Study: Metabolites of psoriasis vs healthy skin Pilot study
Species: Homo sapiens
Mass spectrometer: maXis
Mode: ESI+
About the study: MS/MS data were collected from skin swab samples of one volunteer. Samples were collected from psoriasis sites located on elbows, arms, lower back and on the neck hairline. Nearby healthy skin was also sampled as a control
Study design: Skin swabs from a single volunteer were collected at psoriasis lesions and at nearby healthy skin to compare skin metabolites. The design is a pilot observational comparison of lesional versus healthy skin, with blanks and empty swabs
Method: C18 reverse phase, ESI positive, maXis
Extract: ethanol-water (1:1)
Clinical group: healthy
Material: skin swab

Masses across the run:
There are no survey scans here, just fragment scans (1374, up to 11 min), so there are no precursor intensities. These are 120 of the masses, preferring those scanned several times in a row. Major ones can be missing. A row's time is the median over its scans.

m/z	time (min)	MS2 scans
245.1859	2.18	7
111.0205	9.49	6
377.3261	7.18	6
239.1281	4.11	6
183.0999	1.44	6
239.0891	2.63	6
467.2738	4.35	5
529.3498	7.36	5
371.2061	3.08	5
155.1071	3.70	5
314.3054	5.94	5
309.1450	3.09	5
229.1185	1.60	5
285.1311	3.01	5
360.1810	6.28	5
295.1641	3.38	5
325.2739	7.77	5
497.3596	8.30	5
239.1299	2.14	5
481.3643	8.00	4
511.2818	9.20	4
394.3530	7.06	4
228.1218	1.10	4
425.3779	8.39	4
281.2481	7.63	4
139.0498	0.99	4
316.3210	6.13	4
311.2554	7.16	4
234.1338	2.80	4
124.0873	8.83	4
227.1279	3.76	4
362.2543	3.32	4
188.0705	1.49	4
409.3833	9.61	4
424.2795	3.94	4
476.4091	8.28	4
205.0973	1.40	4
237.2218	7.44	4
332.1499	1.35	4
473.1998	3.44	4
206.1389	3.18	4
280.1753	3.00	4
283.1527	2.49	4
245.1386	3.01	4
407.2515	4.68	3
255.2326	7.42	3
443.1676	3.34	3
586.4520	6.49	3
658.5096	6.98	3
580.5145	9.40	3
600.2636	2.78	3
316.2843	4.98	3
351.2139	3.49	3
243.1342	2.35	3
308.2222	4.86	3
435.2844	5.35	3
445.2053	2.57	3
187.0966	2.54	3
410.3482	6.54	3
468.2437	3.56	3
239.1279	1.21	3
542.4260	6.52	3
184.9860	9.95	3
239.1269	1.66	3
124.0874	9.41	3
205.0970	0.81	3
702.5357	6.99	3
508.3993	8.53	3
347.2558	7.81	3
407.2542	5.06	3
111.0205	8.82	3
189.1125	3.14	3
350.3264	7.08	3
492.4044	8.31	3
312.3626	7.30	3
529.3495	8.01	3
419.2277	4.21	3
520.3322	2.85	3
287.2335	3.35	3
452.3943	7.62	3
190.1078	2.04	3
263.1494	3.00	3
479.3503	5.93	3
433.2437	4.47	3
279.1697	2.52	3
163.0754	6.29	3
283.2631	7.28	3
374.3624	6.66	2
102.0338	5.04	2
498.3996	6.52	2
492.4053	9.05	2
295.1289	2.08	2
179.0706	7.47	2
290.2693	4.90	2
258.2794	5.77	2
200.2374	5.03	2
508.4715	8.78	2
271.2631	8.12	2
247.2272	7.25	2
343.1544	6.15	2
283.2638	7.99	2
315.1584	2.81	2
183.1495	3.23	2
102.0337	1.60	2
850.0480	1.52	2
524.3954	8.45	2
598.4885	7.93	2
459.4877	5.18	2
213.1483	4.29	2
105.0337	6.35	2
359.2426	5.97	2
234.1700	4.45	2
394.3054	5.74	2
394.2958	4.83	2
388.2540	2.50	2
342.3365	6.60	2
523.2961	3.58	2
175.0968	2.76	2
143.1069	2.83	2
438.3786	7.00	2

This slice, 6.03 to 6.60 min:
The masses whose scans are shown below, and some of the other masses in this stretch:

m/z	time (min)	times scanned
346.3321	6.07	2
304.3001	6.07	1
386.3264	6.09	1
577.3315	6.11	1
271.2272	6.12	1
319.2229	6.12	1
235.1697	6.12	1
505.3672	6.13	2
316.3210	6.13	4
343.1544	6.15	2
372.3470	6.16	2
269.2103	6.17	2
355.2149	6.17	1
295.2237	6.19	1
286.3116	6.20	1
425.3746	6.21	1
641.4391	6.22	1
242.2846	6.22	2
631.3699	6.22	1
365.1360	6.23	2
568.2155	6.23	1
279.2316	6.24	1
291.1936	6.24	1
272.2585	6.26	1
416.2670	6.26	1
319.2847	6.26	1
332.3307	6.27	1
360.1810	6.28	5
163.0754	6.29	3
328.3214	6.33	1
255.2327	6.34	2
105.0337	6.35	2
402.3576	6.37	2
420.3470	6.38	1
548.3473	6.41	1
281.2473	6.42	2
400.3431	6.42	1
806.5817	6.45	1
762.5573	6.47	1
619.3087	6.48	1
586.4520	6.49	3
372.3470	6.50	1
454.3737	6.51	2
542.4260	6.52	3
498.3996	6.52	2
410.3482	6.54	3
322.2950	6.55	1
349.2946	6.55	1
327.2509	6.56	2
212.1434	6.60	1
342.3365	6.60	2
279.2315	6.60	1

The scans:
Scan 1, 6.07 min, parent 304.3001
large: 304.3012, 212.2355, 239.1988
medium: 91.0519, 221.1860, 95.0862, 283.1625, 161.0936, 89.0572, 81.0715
Tentative composition C21H38N+.

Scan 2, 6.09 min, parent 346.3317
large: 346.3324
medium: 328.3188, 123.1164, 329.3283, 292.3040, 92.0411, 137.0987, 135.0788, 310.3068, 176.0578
Tentative composition C20H44NO3+.

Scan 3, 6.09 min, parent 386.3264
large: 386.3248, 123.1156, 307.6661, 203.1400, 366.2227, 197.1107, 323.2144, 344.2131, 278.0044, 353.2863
Tentative composition C22H44NO4+. A better scan would help confirm this. Much of the strong signal is not assigned to this ion.

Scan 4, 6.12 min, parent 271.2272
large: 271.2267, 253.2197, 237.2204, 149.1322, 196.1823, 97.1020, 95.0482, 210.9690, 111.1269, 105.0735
Tentative composition C16H31O3+.

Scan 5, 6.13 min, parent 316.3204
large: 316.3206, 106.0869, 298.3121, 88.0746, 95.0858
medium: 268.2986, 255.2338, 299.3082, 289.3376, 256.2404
Composition C19H42NO2+; not identified further. A better scan would help confirm this.

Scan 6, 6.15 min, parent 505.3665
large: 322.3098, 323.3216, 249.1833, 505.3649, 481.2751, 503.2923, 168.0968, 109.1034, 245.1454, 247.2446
Tentative composition C26H53N2O5S+. A better scan would help confirm this.

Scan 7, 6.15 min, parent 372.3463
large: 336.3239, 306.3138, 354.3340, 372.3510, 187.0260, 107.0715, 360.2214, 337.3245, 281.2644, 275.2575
Tentative composition C22H46NO3+. A better scan would help confirm this.

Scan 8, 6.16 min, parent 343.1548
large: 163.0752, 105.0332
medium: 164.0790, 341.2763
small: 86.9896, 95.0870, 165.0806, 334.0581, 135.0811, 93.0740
[M+H]+ of C20H22O5; a weak lead is Di(propylene glycol) dibenzoate, CC(COCC(C)OC(=O)c1ccccc1)OC(=O)c1ccccc1 or something close to it. A better scan would help confirm this.
Assigned peaks: 163.0752 C10H11O2+ loss of C10H12O3; 135.0811 C9H11O+; 105.0332 C7H5O+
Structure candidates for C20H22O5 [M+H]+, most likely first: 0.39 Di(propylene glycol) dibenzoate, CC(COCC(C)OC(=O)c1ccccc1)OC(=O)c1ccccc1; 0.06 2-(2-benzoyloxypropoxy)propyl benzoate, CC(COC(=O)c1ccccc1)OCC(C)OC(=O)c1ccccc1; 0.05 3-(3-benzoyloxypropoxy)propyl benzoate, O=C(OCCCOCCCOC(=O)c1ccccc1)c1ccccc1; 0.50 not listed

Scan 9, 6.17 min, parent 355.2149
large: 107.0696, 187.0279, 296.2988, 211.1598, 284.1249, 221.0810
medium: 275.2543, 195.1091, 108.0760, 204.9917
Small ions: 107.0696 C4H11O3+.

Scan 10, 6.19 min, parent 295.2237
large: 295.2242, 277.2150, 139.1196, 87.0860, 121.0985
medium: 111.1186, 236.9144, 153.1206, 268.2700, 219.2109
Unassigned.

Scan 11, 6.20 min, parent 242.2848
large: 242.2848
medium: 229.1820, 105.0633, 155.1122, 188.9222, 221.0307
Tentative composition C16H36N+.

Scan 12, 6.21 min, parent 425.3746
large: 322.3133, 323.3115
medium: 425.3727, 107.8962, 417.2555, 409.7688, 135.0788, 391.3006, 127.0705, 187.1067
Tentative composition C25H49N2O3+.

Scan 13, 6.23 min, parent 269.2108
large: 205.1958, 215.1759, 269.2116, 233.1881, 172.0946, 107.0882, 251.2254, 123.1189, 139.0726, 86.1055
Tentative composition C16H29O3+. Much of the strong signal is not assigned to this ion.

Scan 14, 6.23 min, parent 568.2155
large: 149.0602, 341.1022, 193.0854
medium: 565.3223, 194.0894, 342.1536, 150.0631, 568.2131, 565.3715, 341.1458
C30H34NO10+; most likely C30H30O10 as [M+NH4]+. No structure assigned. A better scan would help confirm this.
Assigned peaks: 568.2131 C30H34NO10+ (precursor); 342.1536 C16H24NO7+; 341.1022 C19H17O6+; 193.0854 C11H13O3+; 149.0602 C9H9O2+
Structure candidates for C30H30O10 [M+NH4]+, most likely first: 0.12 O=C(OCCOCCOC(=O)c1ccccc1C(=O)OCCOCCOC(=O)c1ccccc1)c1ccccc1 (in silico); 0.05 O=C(OCCOCCOC(=O)c1ccc(C(=O)OCCOCCOC(=O)c2ccccc2)cc1)c1ccccc1 (in silico); 0.83 not listed

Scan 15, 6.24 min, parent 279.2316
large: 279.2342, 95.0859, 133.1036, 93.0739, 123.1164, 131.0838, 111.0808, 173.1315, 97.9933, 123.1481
Small ions: 123.1164 C9H15+, 111.0808 C7H11O+, 95.0859 C7H11+.

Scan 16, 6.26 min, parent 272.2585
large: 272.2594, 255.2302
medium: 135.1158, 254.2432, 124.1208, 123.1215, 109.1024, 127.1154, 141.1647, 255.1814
Composition C16H34NO2+; not identified further.

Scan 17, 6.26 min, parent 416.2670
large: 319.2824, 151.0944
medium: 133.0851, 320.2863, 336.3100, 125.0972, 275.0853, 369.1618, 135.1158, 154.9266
Neutral losses: SO3 to 336.3100.

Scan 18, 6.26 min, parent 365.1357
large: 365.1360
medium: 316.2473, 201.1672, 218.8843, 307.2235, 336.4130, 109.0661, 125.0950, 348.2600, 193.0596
Elutes with scan 8, and together they fit one molecule, C20H22O5, as [M+H]+ there and [M+Na]+ here. That would make the ion C20H22NaO5+.

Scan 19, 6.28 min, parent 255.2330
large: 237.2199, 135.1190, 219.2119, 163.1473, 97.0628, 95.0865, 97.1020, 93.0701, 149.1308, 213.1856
Composition C16H31O2+; not identified further. Much of the strong signal is not assigned to this ion.

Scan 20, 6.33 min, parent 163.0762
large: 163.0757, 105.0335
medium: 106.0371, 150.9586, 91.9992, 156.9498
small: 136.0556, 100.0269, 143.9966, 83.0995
Composition C10H11O2+; not identified further. A better scan would help confirm this.
Assigned peaks: 163.0757 C10H11O2+ (precursor); 105.0335 C7H5O+ loss of C3H6O
Structure candidates, most likely first: 0.30 Allyl benzoate, C=CCOC(=O)c1ccccc1 as [M+H]+; 0.09 Benzoylacetone, CC(=O)CC(=O)c1ccccc1 as [M+H]+; 0.05 3-hydroxypropyl benzoate, O=C(OCCCO)c1ccccc1 as [M+H-H2O]+; 0.56 not listed

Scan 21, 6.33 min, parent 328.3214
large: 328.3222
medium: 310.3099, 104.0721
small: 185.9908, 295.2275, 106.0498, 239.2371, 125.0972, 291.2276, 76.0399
Composition C20H42NO2+; not identified further.

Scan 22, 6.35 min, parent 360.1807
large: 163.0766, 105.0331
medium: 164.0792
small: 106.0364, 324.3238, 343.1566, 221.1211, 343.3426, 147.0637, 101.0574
Tentative composition C20H26NO5+. A better scan would help confirm this.

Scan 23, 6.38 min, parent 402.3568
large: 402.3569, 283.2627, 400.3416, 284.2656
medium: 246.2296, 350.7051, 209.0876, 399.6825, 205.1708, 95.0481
Tentative composition C23H48NO4+. A better scan would help confirm this.

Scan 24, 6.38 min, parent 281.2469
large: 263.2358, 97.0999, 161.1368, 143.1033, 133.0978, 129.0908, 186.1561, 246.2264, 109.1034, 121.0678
Neutral losses: H2O to 263.2358. Small ions: 129.0908 C7H13O2+.

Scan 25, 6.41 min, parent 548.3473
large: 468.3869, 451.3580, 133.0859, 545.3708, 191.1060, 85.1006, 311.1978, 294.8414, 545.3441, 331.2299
Small ions: 133.0859 C6H13O3+, 85.1006 C6H13+.

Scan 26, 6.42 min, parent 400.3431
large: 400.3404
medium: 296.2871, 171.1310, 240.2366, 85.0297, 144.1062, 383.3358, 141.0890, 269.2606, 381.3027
Tentative composition C23H46NO4+. Much of the strong signal is not assigned to this ion.

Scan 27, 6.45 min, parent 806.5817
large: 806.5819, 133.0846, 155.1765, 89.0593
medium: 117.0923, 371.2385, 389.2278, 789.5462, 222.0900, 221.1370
Small ions: 89.0593 C4H9O2+.

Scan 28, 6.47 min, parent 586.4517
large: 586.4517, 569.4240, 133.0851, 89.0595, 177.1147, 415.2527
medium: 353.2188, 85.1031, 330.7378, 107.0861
Tentative composition C29H64NO10+. A better scan would help confirm this.

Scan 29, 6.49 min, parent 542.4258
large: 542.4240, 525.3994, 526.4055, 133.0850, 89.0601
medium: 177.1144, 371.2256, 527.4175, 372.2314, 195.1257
Neutral losses: NH3 to 525.3994. Small ions: 89.0601 C4H9O2+.

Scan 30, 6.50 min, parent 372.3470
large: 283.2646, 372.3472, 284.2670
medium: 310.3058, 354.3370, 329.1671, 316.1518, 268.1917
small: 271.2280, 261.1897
Tentative composition C22H46NO3+.

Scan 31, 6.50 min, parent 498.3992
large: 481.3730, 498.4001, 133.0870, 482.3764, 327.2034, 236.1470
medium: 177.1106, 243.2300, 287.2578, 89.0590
Neutral losses: NH3 to 481.3730. Small ions: 89.0590 C4H9O2+.

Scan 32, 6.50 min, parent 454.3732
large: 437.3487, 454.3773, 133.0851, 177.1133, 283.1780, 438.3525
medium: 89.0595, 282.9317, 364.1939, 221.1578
Small ions: 89.0595 C4H9O2+.

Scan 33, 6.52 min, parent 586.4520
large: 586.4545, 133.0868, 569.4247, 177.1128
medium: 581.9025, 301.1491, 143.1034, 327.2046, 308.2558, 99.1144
Tentative composition C29H64NO10+. A better scan would help confirm this.

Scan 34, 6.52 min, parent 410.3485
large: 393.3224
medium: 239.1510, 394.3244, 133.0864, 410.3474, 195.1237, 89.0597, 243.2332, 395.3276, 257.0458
Tentative composition C21H48NO6+. A better scan would help confirm this.
Assigned peaks: 410.3474 C21H48NO6+ (precursor); 393.3224 C21H45O6+ loss of NH3
Structure candidates for C21H44O6 [M+NH4]+, most likely first: 0.24 2-[2-[2-[2-(2-undecoxyethoxy)ethoxy]ethoxy]ethoxy]ethanol, CCCCCCCCCCCOCCOCCOCCOCCOCCO; 0.03 CCCCCC(CC)CCCOCCOCCOCCOCCOCCO; 0.73 not listed

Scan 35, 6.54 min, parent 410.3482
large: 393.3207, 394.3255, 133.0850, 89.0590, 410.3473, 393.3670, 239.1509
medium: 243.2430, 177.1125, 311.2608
Tentative composition C21H48NO6+. A better scan would help confirm this.
Assigned peaks: 410.3473 C21H48NO6+ (precursor); 393.3207 C21H45O6+ loss of NH3
Structure candidates for C21H44O6 [M+NH4]+, most likely first: 0.24 2-[2-[2-[2-(2-undecoxyethoxy)ethoxy]ethoxy]ethoxy]ethanol, CCCCCCCCCCCOCCOCCOCCOCCOCCO; 0.03 CCCCCC(CC)CCCOCCOCCOCCOCCOCCO; 0.73 not listed

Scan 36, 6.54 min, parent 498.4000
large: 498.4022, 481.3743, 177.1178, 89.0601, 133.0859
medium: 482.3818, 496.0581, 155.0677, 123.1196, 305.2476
Neutral losses: NH3 to 481.3743. Small ions: 133.0859 C6H13O3+, 89.0601 C4H9O2+.

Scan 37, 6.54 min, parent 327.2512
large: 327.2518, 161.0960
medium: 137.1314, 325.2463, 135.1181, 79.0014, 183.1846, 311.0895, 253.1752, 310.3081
Tentative composition C17H36NaO4+. This ion alone may not settle the call.

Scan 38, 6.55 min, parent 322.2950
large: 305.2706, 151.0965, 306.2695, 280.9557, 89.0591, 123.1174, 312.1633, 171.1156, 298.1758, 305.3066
Tentative composition C17H40NO4+. A better scan would help confirm this. Much of the strong signal is not assigned to this ion.

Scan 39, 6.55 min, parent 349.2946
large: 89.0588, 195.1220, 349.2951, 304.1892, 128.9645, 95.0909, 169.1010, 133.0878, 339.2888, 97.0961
No annotation.

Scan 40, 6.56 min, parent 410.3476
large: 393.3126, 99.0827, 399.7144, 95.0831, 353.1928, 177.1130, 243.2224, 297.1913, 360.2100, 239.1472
Tentative composition C21H48NO6+. A better scan would help confirm this. Much of the strong signal is not assigned to this ion.

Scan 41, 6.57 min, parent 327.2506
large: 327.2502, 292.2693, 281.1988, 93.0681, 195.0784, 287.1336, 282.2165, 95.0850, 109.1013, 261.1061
Tentative composition C17H36NaO4+. This ion alone may not settle the call. Much of the strong signal is not assigned to this ion.

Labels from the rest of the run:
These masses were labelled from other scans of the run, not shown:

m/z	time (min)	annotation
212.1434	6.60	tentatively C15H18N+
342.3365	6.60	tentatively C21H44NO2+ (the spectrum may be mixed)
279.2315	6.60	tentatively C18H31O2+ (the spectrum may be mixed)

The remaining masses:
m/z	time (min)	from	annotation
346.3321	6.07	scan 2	tentatively C20H44NO3+
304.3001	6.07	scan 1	tentatively C21H38N+
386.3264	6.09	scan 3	tentatively C22H44NO4+ (the spectrum may be mixed)
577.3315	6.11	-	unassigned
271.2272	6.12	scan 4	tentatively C16H31O3+
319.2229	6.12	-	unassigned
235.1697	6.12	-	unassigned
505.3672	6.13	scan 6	tentatively C26H53N2O5S+
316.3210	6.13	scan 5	probably C19H42NO2+
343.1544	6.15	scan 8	tentatively Di(propylene glycol) dibenzoate or an isomer, C20H22O5 [M+H]+, usually a lab contaminant
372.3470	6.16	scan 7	tentatively C22H46NO3+
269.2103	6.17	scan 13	tentatively C16H29O3+ (the spectrum may be mixed)
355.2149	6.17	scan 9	unassigned
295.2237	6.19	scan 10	unassigned
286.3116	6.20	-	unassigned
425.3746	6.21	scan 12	tentatively C25H49N2O3+
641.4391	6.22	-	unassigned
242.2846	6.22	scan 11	tentatively C16H36N+
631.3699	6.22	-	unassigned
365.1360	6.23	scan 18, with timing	probably [M+Na]+ of the molecule that gives 343.1544 (tentatively Di(propylene glycol) dibenzoate or an isomer), usually a lab contaminant
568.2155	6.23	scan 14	probably C30H30O10 [M+NH4]+
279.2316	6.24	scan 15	unassigned
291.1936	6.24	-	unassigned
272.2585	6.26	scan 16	probably C16H34NO2+
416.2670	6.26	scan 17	unassigned
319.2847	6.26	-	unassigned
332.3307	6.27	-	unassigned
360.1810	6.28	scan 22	tentatively C20H26NO5+
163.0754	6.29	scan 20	probably C10H11O2+
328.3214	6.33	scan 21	probably C20H42NO2+
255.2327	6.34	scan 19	probably C16H31O2+ (the spectrum may be mixed)
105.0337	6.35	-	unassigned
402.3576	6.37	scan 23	tentatively C23H48NO4+
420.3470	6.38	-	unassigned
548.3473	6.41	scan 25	unassigned
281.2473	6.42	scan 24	unassigned
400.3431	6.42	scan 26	tentatively C23H46NO4+ (the spectrum may be mixed)
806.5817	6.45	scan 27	unassigned
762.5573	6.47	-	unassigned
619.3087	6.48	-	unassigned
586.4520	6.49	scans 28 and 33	tentatively C29H64NO10+, in a PEG-type series, so probably a contaminant
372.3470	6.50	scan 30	tentatively C22H46NO3+
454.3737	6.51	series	likely an ethoxylated polymer, one of a series with steps of C2H4O
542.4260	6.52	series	likely an ethoxylated polymer, one of a series with steps of C2H4O
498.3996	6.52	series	likely an ethoxylated polymer, one of a series with steps of C2H4O
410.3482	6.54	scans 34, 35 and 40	tentatively C21H48NO6+, in a PEG-type series, so probably a contaminant
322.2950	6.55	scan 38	tentatively C17H40NO4+ (the spectrum may be mixed)
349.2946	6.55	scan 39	unassigned
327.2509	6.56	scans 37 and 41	tentatively C17H36NaO4+

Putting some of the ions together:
- At 6.15 min, 2 masses probably come from one molecule, tentatively Di(propylene glycol) dibenzoate or an isomer (C20H22O5), usually a lab contaminant: 343.1544 [M+H]+ and 365.1360 [M+Na]+.